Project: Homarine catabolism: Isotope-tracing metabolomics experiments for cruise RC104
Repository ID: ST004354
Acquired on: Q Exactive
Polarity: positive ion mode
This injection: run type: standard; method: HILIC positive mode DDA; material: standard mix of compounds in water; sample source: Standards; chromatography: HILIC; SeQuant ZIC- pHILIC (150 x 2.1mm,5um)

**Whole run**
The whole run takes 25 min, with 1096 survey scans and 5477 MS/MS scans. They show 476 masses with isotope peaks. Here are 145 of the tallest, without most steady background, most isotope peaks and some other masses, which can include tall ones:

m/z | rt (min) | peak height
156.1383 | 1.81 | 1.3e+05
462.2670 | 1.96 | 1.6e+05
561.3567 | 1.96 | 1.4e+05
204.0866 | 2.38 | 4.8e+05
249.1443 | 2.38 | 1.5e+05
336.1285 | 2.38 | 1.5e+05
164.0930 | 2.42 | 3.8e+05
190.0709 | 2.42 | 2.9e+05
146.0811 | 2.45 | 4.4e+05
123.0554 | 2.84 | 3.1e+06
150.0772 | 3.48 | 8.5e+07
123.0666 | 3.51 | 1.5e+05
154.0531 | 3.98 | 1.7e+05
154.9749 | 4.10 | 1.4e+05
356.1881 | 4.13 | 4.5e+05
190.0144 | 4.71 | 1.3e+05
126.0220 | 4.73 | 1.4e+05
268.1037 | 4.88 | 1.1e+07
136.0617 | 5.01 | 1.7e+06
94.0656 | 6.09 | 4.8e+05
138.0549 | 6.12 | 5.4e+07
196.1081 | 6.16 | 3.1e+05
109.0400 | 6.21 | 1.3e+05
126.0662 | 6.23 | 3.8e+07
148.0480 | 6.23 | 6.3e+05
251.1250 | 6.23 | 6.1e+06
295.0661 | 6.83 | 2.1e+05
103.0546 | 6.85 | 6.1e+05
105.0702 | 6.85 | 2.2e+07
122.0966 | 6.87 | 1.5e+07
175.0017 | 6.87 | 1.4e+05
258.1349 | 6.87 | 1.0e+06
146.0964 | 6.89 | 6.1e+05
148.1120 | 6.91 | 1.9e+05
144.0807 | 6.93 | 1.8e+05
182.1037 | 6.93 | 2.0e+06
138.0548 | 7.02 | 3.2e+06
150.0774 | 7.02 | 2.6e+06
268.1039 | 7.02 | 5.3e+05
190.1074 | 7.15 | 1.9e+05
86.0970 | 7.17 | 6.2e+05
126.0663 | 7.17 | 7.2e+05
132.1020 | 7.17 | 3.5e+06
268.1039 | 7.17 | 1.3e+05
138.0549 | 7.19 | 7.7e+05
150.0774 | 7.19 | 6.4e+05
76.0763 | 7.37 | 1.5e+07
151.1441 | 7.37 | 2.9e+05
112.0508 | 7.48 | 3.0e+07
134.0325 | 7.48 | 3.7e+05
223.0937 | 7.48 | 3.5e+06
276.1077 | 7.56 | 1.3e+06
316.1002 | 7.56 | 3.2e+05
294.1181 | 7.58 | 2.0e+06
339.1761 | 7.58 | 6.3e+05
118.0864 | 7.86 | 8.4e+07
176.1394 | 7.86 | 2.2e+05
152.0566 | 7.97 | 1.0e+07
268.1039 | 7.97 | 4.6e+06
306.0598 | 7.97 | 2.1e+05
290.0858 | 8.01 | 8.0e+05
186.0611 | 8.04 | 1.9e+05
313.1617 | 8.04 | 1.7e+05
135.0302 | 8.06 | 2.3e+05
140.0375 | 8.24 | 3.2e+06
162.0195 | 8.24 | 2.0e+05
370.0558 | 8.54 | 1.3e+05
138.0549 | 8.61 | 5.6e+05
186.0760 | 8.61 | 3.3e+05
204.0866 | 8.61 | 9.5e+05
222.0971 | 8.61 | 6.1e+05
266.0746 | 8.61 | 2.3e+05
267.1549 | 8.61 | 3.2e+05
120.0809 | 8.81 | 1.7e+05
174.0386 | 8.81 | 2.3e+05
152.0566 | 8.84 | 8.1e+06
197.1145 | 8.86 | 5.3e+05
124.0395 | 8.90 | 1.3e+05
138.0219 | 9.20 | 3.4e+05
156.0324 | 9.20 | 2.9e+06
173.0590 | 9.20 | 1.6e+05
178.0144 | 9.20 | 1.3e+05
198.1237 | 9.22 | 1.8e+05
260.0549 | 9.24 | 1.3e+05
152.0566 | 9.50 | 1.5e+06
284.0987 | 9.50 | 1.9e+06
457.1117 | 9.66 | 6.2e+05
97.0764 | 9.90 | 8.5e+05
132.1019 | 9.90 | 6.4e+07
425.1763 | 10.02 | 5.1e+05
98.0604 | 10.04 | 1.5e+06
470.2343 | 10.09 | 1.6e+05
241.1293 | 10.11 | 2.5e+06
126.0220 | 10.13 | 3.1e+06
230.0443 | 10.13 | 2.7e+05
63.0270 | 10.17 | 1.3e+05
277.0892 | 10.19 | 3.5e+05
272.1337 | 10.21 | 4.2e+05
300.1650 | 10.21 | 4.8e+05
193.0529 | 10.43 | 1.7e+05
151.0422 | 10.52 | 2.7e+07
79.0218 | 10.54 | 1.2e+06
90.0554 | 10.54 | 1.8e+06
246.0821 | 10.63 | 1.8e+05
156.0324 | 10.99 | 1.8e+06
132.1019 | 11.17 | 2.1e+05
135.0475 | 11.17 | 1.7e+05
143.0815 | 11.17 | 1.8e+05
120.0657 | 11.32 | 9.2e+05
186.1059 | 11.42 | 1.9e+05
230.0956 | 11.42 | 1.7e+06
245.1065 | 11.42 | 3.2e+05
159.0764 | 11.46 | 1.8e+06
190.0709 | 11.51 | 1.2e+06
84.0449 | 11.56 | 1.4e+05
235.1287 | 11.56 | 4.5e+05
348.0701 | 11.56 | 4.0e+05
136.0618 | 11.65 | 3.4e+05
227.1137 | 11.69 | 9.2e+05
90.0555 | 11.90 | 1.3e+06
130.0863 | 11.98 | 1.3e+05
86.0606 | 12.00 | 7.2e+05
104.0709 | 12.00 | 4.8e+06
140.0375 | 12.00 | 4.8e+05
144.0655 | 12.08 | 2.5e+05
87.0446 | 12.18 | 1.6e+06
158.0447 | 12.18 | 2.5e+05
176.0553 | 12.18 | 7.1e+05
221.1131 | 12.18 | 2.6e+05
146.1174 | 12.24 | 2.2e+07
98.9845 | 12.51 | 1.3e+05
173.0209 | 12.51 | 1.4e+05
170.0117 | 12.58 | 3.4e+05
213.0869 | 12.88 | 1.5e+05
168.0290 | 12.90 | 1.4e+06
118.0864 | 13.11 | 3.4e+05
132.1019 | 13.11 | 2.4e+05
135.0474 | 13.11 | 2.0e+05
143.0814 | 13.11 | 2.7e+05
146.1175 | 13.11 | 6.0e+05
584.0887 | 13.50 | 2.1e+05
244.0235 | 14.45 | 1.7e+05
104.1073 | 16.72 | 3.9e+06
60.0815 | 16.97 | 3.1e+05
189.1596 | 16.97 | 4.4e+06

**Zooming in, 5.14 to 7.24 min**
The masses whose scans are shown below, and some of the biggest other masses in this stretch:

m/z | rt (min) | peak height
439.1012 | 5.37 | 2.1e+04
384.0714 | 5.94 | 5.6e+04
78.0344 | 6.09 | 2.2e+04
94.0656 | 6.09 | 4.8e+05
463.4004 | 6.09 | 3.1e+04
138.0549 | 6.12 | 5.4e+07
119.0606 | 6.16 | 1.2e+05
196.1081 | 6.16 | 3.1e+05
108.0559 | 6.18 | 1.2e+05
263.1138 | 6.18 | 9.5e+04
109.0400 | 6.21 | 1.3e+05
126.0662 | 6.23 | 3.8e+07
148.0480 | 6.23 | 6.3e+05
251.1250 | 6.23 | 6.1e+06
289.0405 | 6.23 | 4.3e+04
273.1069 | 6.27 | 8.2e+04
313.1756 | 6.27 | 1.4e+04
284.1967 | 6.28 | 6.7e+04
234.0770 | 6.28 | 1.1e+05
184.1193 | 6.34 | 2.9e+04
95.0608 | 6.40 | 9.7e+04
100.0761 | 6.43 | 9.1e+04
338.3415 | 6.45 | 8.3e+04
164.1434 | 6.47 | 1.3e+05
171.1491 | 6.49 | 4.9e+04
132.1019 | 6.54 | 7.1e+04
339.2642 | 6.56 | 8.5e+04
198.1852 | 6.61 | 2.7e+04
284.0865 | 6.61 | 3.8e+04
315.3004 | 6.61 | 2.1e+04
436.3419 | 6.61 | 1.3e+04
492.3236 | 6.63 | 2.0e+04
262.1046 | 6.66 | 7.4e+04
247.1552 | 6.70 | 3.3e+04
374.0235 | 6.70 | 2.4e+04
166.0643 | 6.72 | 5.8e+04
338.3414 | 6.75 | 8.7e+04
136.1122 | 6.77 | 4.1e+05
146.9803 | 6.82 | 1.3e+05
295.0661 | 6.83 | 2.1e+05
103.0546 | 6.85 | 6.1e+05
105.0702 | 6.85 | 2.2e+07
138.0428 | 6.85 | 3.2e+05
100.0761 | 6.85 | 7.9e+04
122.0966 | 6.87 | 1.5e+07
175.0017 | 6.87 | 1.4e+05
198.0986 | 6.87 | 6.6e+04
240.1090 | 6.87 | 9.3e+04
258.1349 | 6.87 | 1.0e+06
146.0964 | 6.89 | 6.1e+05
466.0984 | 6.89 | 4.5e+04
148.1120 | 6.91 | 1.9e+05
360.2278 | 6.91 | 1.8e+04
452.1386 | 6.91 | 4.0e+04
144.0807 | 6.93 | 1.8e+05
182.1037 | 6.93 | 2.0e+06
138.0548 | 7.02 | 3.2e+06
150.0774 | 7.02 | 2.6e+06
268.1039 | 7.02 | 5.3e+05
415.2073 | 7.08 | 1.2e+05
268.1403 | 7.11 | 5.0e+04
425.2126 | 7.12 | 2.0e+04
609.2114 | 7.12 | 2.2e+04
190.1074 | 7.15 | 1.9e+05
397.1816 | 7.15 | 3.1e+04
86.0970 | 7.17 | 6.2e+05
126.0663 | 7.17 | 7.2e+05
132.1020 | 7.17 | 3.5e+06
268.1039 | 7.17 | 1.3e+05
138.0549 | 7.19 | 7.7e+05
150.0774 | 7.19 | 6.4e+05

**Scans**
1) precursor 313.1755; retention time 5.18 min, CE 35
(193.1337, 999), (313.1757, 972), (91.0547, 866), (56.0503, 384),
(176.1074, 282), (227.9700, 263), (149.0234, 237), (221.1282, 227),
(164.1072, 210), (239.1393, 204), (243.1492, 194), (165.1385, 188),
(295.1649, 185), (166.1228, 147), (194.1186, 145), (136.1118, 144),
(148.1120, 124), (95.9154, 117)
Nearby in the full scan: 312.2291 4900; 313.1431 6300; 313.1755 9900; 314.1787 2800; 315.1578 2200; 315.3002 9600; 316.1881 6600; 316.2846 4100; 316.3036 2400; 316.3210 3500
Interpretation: Ion formula probably C15H25N2O5+.
Peak assignments:
  56.0503: C3H6N+
  91.0547: C7H7+
  136.1118: C9H14N+
  148.1120: C10H14N+
  149.0234: C8H5O3+
  164.1072: C10H14NO+
  165.1385: C10H17N2+
  166.1228: C10H16NO+
  176.1074: C11H14NO+
  193.1337: C11H17N2O+
  194.1186: C11H16NO2+
  221.1282: C12H17N2O2+ loss of C3H8O3
  239.1393: C12H19N2O3+ loss of C3H6O2
  313.1757: precursor

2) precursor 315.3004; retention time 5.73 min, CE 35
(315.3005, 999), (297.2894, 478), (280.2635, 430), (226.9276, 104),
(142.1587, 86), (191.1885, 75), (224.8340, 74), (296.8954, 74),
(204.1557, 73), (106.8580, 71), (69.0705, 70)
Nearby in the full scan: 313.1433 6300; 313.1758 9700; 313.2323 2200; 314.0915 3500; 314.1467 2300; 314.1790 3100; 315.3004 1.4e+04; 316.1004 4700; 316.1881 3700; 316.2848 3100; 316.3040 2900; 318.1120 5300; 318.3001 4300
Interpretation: Ion formula probably C18H39N2O2+.

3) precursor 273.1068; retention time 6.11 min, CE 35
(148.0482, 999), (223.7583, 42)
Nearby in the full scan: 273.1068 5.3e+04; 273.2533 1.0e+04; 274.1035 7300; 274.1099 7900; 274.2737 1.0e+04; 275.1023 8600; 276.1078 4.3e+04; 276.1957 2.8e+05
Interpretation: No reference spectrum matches. No confident formula.

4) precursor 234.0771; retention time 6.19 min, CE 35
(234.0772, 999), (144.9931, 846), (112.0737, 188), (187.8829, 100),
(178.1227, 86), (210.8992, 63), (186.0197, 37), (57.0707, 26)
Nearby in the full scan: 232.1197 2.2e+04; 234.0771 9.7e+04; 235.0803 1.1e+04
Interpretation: Tentatively C[N+](C)(CCO)CCCS(=O)(=O)[O-] (C7H17NO4S, [M+Na]+).
Possible structures for C7H17NO4S [M+Na]+ (probability):
  C[N+](C)(CCO)CCCS(=O)(=O)[O-] 0.54
  not listed 0.46
Peak assignments:
  112.0737: C4H11NNaO+
  144.9931: C3H6NaO3S+ loss of C4H11NO
  234.0772: precursor

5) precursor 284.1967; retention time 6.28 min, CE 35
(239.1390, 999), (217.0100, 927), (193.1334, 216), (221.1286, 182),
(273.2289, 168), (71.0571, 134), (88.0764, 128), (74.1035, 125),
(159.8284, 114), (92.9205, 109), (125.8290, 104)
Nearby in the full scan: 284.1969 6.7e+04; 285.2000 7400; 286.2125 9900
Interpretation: Ion formula probably C14H26N3O3+. A better scan would help confirm this.

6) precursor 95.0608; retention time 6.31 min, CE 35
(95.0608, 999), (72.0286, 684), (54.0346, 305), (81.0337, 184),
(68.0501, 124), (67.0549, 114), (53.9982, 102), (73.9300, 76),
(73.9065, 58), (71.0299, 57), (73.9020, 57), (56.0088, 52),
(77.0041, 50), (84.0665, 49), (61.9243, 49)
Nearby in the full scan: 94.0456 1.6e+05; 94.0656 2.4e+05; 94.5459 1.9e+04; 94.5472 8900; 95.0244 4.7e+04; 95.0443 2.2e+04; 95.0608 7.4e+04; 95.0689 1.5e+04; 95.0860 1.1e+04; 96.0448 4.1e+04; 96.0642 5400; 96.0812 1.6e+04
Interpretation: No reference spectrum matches. No confident formula. Small ions: 68.0501 C4H6N+. The spectrum may be mixed.

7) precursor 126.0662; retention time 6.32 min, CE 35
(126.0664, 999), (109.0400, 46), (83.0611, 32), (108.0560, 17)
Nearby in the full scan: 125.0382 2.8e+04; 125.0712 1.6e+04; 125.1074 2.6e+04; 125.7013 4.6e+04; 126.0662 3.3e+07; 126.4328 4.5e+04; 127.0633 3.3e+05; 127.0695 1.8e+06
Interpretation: Tentatively 5-methylcytosine, Cc1cnc(=O)[nH]c1N (C5H7N3O, [M+H]+). Class: Diazines.
Possible structures for C5H7N3O [M+H]+ (probability):
  5-methylcytosine, Cc1cnc(=O)[nH]c1N 0.52
  1-Methylcytosine, Cn1ccc(N)nc1=O 0.04
  not listed 0.44
Peak assignments:
  83.0611: C4H7N2+ loss of HNCO
  108.0560: C5H6N3+ loss of H2O
  109.0400: C5H5N2O+ loss of NH3
  126.0664: precursor

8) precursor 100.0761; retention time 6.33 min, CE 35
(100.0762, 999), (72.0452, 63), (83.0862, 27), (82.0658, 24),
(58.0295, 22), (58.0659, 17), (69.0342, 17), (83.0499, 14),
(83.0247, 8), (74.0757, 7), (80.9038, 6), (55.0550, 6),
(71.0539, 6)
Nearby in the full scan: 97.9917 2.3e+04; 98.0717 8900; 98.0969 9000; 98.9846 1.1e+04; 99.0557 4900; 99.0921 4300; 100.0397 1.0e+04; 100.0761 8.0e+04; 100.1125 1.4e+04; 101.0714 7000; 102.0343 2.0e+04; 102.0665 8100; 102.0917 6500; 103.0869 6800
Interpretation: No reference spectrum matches. No confident formula. Mass differences fit H2O to 82.0658, C2H4 to 72.0452, C2H2O to 58.0659, C3H6 to 58.0295.

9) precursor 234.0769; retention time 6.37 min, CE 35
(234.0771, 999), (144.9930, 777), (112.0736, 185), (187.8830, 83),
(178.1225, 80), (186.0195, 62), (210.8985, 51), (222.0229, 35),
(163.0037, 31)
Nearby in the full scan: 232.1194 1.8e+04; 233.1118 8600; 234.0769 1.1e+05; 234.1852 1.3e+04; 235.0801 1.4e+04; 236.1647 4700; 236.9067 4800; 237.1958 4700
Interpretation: Tentatively C[N+](C)(CCO)CCCS(=O)(=O)[O-] (C7H17NO4S, [M+Na]+).
Possible structures for C7H17NO4S [M+Na]+ (probability):
  C[N+](C)(CCO)CCCS(=O)(=O)[O-] 0.54
  not listed 0.46
Peak assignments:
  112.0736: C4H11NNaO+
  144.9930: C3H6NaO3S+ loss of C4H11NO
  163.0037: C3H8NaO4S+ loss of C4H9N
  234.0771: precursor

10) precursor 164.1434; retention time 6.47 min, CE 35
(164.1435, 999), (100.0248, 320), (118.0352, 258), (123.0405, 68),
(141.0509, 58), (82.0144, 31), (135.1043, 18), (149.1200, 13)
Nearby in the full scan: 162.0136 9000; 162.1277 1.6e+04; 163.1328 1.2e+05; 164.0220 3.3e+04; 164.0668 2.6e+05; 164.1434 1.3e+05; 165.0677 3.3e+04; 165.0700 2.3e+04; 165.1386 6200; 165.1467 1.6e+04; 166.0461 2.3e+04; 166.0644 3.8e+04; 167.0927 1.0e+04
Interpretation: Ion formula probably C11H18N+. This spectrum alone may not be enough to confirm it. The spectrum may be mixed.

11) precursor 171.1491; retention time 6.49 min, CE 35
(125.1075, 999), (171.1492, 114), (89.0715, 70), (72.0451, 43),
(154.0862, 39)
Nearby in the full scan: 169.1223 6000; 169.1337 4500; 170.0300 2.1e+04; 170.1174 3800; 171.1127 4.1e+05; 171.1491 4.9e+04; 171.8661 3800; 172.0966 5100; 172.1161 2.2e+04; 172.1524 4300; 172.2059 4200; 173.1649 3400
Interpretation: Ion formula probably C9H19N2O+. Possibly formed in the source. The spectrum may be mixed.
Peak assignments:
  72.0451: C3H6NO+ loss of C6H13N
  89.0715: C3H9N2O+ loss of C6H10
  125.1075: C7H13N2+ loss of C2H6O
  171.1492: precursor

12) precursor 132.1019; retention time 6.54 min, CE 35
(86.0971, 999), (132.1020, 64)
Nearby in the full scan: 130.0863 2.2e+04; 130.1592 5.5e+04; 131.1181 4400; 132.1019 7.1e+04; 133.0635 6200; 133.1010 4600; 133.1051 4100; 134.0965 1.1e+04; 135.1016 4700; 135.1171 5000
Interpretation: Ion C6H14NO2+, likely [M+H]+ of C6H13NO2; structure open. A better scan would help confirm this.
Possible structures for C6H13NO2 [M+H]+ (probability):
  Leucine, CC(C)CC(N)C(=O)O 0.14
  Isoleucine, CCC(C)C(N)C(=O)O 0.03
  Norleucine, CCCCC(N)C(=O)O 0.03
  not listed 0.80
Peak assignments:
  86.0971: C5H12N+ loss of CH2O2
  132.1020: precursor

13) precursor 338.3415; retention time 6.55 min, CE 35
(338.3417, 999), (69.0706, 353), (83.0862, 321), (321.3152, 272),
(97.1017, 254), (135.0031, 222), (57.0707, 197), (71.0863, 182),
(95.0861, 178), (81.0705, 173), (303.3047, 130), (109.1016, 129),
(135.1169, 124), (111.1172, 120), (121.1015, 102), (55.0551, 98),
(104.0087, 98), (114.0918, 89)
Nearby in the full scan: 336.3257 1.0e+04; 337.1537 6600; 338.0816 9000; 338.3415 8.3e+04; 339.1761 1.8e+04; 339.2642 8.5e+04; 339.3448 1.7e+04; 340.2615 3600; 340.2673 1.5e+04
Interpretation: Likely the lipid FA 22:1 amide (C22H43NO, [M+H]+).
Peak assignments:
  55.0551: C4H7+
  57.0707: C4H9+
  69.0706: C5H9+
  71.0863: C5H11+
  81.0705: C6H9+
  83.0862: C6H11+
  95.0861: C7H11+
  97.1017: C7H13+
  109.1016: C8H13+
  111.1172: C8H15+
  114.0918: C6H12NO+
  121.1015: C9H13+
  135.1169: C10H15+
  303.3047: C22H39+ loss of H2O + NH3
  321.3152: C22H41O+ loss of NH3
  338.3417: precursor

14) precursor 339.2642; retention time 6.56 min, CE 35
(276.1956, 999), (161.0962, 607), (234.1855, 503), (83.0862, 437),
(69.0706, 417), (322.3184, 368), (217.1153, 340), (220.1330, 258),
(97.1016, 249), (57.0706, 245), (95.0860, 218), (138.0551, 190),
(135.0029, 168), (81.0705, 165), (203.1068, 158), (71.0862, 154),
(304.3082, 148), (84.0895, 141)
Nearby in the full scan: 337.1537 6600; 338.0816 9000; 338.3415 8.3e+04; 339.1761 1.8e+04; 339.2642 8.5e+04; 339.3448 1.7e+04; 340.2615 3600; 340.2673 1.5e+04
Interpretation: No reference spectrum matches. No confident formula. Small ions: 161.0962 C11H13O+, 138.0551 C7H8NO2+, 97.1016 C7H13+, 95.0860 C7H11+, 81.0705 C6H9+.

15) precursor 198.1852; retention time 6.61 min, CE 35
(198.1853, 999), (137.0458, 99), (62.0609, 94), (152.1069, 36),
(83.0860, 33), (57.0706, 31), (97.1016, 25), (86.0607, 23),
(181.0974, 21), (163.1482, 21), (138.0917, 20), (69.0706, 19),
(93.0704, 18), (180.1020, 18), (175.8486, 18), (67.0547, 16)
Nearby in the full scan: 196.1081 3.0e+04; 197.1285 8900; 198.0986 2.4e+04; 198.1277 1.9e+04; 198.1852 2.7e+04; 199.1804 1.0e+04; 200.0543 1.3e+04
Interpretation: Composition C12H24NO+; not identified further. The spectrum may be mixed.
Possible structures (probability):
  NAE 10:0, CCCCCCCCCC(=O)NCCO as [M+H-H2O]+ 0.06
  Azacyclotridecan-2-one, O=C1CCCCCCCCCCCN1 as [M+H]+ 0.05
  not listed 0.89
Peak assignments:
  57.0706: C4H9+
  62.0609: C2H8NO+
  67.0547: C5H7+
  69.0706: C5H9+
  83.0860: C6H11+
  86.0607: C4H8NO+
  93.0704: C7H9+
  97.1016: C7H13+
  163.1482: C12H19+ loss of H2O + NH3
  198.1853: precursor

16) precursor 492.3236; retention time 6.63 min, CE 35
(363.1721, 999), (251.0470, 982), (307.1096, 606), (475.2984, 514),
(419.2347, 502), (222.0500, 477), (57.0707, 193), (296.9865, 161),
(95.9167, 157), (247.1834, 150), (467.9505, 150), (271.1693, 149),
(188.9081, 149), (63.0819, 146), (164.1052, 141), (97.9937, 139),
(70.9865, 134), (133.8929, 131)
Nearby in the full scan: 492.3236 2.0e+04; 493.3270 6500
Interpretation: Ion C28H47NO4P+, likely [M+NH4]+ of C28H43O4P; structure open.
Possible structures for C28H43O4P [M+NH4]+ (probability):
  bis(2,4-ditert-butylphenyl) hydrogen phosphate, CC(C)(C)c1ccc(OP(=O)(O)Oc2ccc(C(C)(C)C)cc2C(C)(C)C)c(C(C)(C)C)c1 0.48
  bis(2,6-ditert-butylphenyl) hydrogen phosphate, CC(C)(C)c1cccc(C(C)(C)C)c1OP(=O)(O)Oc1c(C(C)(C)C)cccc1C(C)(C)C 0.03
  CC(C)(C)CC(C)(C)c1ccc(OP(=O)(O)Oc2ccc(C(C)(C)CC(C)(C)C)cc2)cc1 0.03
  not listed 0.46
Peak assignments:
  57.0707: C4H9+
  251.0470: C12H12O4P+
  307.1096: C16H20O4P+
  363.1721: C20H28O4P+
  419.2347: C24H36O4P+ loss of C4H11N
  475.2984: C28H44O4P+ loss of NH3

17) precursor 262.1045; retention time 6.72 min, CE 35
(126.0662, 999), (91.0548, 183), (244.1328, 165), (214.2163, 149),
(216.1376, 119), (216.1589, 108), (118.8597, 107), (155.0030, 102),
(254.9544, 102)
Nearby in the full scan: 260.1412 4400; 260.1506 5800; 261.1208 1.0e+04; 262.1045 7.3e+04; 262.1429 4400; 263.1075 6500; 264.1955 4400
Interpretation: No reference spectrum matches. No confident formula. Small ions: 126.0662 C5H8N3O+, 91.0548 C7H7+. Commonly read as 91.0548 (benzyl or tropylium), though other structures fit.

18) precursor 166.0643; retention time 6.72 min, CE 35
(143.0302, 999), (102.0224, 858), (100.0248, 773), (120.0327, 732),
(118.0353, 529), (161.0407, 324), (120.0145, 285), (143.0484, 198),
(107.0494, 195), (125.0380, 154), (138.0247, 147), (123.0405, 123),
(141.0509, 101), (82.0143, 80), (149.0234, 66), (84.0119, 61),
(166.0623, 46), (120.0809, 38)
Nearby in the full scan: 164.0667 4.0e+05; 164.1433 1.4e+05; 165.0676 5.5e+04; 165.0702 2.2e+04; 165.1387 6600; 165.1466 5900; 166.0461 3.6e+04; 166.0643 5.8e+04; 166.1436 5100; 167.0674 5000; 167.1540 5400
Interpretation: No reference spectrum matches. No confident formula. Small ions: 107.0494 C7H7O+.

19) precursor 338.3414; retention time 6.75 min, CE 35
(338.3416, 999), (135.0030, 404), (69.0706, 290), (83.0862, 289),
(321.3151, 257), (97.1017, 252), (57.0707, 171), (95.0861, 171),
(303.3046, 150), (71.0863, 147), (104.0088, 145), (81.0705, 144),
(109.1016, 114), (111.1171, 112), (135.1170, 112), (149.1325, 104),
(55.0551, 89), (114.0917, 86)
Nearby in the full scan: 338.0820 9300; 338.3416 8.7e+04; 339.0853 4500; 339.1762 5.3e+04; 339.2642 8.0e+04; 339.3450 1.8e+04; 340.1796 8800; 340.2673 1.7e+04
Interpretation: Composition C22H44NO+; not identified further.
Peak assignments:
  55.0551: C4H7+
  57.0707: C4H9+
  69.0706: C5H9+
  71.0863: C5H11+
  81.0705: C6H9+
  83.0862: C6H11+
  95.0861: C7H11+
  97.1017: C7H13+
  109.1016: C8H13+
  111.1171: C8H15+
  114.0917: C6H12NO+
  135.1170: C10H15+
  149.1325: C11H17+
  303.3046: C22H39+ loss of H2O + NH3
  321.3151: C22H41O+ loss of NH3
  338.3416: precursor

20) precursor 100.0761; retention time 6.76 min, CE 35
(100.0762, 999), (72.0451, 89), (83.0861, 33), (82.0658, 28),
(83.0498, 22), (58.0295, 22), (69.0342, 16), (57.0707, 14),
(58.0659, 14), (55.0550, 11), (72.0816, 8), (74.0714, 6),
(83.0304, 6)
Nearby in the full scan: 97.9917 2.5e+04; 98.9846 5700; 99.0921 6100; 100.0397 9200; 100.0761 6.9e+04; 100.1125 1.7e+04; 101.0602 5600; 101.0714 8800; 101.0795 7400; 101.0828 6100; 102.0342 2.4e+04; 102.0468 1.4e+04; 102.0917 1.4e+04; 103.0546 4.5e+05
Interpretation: Ion C5H10NO+, likely [M+H]+ of C5H9NO; structure open.
Possible structures for C5H9NO [M+H]+ (probability):
  Butyl isocyanate, CCCCN=C=O 0.17
  4-ethylazetidin-2-one, CCC1CC(=O)N1 0.07
  not listed 0.76
Peak assignments:
  55.0550: C4H7+ loss of CH3NO
  57.0707: C4H9+ loss of HNCO
  58.0295: C2H4NO+ loss of C3H6
  58.0659: C3H8N+ loss of C2H2O
  69.0342: C4H5O+ loss of CH5N
  72.0451: C3H6NO+ loss of C2H4
  72.0816: C4H10N+ loss of CO
  82.0658: C5H8N+ loss of H2O
  83.0498: C5H7O+ loss of NH3
  100.0762: precursor

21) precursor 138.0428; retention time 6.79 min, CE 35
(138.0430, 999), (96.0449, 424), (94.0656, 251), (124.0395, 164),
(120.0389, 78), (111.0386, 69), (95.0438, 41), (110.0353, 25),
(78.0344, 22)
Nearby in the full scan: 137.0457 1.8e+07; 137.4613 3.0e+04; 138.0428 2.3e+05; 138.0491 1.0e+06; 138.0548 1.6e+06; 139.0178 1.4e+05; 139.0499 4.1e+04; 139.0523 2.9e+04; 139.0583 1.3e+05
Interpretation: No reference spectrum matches. No confident formula. Small ions: 124.0395 C6H6NO2+, 110.0353 C4H4N3O+, 96.0449 C5H6NO+, 78.0344 C5H4N+. The spectrum may be mixed.

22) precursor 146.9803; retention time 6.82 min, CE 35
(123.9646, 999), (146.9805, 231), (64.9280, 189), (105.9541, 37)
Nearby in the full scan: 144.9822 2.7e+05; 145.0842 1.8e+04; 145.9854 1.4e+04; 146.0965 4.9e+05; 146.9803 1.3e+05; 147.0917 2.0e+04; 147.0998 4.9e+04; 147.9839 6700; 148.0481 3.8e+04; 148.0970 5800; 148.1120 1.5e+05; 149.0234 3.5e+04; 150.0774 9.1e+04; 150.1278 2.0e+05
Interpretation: Likely magnesium adduct ion: MgC2H4N2O2Cl+.

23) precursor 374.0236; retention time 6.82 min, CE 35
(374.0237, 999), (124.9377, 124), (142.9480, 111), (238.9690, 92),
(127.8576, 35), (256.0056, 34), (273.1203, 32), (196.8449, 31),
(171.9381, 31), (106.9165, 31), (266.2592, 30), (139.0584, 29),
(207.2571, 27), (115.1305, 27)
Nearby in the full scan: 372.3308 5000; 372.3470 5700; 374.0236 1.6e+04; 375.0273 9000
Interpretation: Reads as inorganic or metal-containing ion.

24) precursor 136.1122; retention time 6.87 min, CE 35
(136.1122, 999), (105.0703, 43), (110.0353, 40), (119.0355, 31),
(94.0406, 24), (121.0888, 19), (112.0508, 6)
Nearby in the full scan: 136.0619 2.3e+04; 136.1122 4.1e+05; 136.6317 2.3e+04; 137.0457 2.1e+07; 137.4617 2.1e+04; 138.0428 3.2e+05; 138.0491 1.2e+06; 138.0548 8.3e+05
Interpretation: Composition C9H14N+; not identified further.

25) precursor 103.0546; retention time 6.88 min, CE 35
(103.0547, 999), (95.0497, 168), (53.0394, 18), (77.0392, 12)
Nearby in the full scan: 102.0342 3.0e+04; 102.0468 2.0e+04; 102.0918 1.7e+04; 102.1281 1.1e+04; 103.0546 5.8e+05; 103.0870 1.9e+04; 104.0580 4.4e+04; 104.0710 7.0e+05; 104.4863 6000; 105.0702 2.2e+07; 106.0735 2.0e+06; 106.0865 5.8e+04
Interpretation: Composition C8H7+; not identified further.

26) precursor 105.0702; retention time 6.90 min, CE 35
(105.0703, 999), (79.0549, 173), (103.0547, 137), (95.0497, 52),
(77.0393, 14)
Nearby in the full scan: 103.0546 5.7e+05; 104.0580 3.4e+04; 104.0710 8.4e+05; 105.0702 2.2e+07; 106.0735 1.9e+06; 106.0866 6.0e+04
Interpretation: Composition C8H9+; not identified further.

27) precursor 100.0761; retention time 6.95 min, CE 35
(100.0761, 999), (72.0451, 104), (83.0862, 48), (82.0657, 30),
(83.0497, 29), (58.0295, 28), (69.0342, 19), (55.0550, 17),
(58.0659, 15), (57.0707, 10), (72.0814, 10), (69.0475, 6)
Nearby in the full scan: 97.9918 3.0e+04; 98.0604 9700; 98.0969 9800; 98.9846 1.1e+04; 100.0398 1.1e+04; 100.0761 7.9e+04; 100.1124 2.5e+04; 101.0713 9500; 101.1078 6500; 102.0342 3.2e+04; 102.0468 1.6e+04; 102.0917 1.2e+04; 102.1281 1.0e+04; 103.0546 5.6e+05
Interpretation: Ion C5H10NO+, likely [M+H]+ of C5H9NO; structure open.
Possible structures for C5H9NO [M+H]+ (probability):
  Butyl isocyanate, CCCCN=C=O 0.17
  4-ethylazetidin-2-one, CCC1CC(=O)N1 0.07
  not listed 0.76
Peak assignments:
  55.0550: C4H7+ loss of CH3NO
  57.0707: C4H9+ loss of HNCO
  58.0295: C2H4NO+ loss of C3H6
  58.0659: C3H8N+ loss of C2H2O
  69.0342: C4H5O+ loss of CH5N
  72.0451: C3H6NO+ loss of C2H4
  72.0814: C4H10N+ loss of CO
  82.0657: C5H8N+ loss of H2O
  83.0497: C5H7O+ loss of NH3
  100.0761: precursor

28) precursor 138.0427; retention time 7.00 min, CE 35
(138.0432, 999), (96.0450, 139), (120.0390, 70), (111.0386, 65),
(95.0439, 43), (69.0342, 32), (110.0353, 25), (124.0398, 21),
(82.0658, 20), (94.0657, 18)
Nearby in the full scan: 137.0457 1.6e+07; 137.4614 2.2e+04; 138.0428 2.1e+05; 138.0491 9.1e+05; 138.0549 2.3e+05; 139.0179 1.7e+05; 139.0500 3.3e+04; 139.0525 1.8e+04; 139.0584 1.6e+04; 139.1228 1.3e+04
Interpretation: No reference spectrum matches. No confident formula. Small ions: 124.0398 C6H6NO2+, 110.0353 C4H4N3O+, 96.0450 C5H6NO+. The spectrum may be mixed.

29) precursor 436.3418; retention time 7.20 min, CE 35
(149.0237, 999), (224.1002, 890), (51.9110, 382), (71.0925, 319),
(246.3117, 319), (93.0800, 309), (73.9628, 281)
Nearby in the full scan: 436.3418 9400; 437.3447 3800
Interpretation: Ion formula probably C26H46NO4+. Much of the strong signal is not assigned to this ion.

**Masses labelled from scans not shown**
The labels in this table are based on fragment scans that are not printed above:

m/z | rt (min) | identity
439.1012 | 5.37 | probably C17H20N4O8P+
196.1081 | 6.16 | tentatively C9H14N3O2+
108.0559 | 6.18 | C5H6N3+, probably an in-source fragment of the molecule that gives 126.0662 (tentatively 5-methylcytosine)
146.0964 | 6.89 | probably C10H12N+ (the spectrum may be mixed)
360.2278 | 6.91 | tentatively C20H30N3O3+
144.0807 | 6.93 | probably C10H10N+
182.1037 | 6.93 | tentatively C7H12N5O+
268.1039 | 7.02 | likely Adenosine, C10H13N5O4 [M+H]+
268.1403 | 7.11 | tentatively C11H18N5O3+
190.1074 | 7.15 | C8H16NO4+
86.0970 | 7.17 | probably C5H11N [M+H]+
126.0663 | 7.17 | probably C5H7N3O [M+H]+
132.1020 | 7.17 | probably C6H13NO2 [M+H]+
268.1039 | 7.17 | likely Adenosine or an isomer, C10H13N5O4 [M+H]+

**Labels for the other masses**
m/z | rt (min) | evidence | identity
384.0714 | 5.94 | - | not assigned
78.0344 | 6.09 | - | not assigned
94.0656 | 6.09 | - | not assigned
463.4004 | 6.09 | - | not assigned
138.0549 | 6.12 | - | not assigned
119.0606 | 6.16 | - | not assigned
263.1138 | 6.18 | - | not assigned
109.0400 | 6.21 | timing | probably [M+H-NH3]+ of the molecule that gives 126.0662 (tentatively 5-methylcytosine)
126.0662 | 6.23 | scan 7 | tentatively 5-methylcytosine, C5H7N3O [M+H]+
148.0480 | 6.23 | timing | probably [M+Na]+ of the molecule that gives 126.0662 (tentatively 5-methylcytosine)
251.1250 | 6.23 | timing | probably [2M+H]+ of the molecule that gives 126.0662 (tentatively 5-methylcytosine)
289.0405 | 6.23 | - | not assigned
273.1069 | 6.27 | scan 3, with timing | probably [2M+Na]+ of the molecule that gives 126.0662 (tentatively 5-methylcytosine)
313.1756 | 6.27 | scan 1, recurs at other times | tentatively C15H25N2O5+ (perhaps background, or a peak's tail)
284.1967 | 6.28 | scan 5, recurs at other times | tentatively C14H26N3O3+ (perhaps background, or a peak's tail)
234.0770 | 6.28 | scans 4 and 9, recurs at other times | tentatively C[N+](C)(CCO)CCCS(=O)(=O)[O-], C7H17NO4S [M+Na]+, usually a lab contaminant (perhaps background, or a peak's tail)
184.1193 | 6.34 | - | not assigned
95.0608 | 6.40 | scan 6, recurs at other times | not assigned (perhaps background, or a peak's tail)
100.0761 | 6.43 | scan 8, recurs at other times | not assigned (perhaps background, or a peak's tail)
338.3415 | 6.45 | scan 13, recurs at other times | likely FA 22:1 amide, C22H43NO [M+H]+, usually a lab contaminant (perhaps background, or a peak's tail)
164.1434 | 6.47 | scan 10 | tentatively C11H18N+ (the spectrum may be mixed)
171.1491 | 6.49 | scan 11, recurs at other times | tentatively C9H19N2O+ (the spectrum may be mixed) (perhaps background, or a peak's tail)
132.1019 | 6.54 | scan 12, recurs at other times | probably C6H13NO2 [M+H]+ (perhaps background, or a peak's tail)
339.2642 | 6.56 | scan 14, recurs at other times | not assigned (perhaps background, or a peak's tail)
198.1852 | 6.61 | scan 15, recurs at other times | C12H24NO+ (the spectrum may be mixed) (perhaps background, or a peak's tail)
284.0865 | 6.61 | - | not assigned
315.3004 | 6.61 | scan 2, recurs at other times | tentatively C18H39N2O2+ (perhaps background, or a peak's tail)
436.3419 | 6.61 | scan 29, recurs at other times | tentatively C26H46NO4+ (the spectrum may be mixed) (perhaps background, or a peak's tail)
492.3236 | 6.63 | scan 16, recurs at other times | probably C28H43O4P [M+NH4]+ (perhaps background, or a peak's tail)
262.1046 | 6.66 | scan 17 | not assigned
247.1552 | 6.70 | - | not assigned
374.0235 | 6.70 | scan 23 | probably an inorganic or metal-containing ion
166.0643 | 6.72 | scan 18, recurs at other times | not assigned (perhaps background, or a peak's tail)
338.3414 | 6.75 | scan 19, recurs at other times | C22H44NO+ (perhaps background, or a peak's tail)
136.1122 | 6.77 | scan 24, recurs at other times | probably C9H14N+ (perhaps background, or a peak's tail)
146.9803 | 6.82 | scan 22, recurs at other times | probably a magnesium adduct ion (perhaps background, or a peak's tail)
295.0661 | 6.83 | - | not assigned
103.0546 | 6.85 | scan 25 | probably C8H7+
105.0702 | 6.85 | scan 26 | probably C8H9+
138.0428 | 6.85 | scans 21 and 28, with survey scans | probably an isotope peak of 137.0457
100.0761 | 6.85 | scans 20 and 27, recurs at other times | probably C5H9NO [M+H]+ (perhaps background, or a peak's tail)
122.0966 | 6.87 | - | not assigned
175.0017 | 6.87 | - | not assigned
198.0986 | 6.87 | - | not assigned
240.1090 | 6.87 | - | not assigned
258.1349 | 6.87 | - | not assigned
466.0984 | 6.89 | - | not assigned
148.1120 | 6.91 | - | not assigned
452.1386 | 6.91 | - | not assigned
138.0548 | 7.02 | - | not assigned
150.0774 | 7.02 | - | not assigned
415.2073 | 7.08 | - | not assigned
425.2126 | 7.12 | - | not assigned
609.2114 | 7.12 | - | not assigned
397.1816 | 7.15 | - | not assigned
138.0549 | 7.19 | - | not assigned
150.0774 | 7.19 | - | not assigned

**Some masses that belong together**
- At 6.23 min, 6 masses probably come from one molecule, tentatively 5-methylcytosine (C5H7N3O): 126.0662 [M+H]+, 148.0480 [M+Na]+, 251.1250 [2M+H]+, 273.1069 [2M+Na]+, 109.0400 [M+H-NH3]+ and 108.0559 fragment.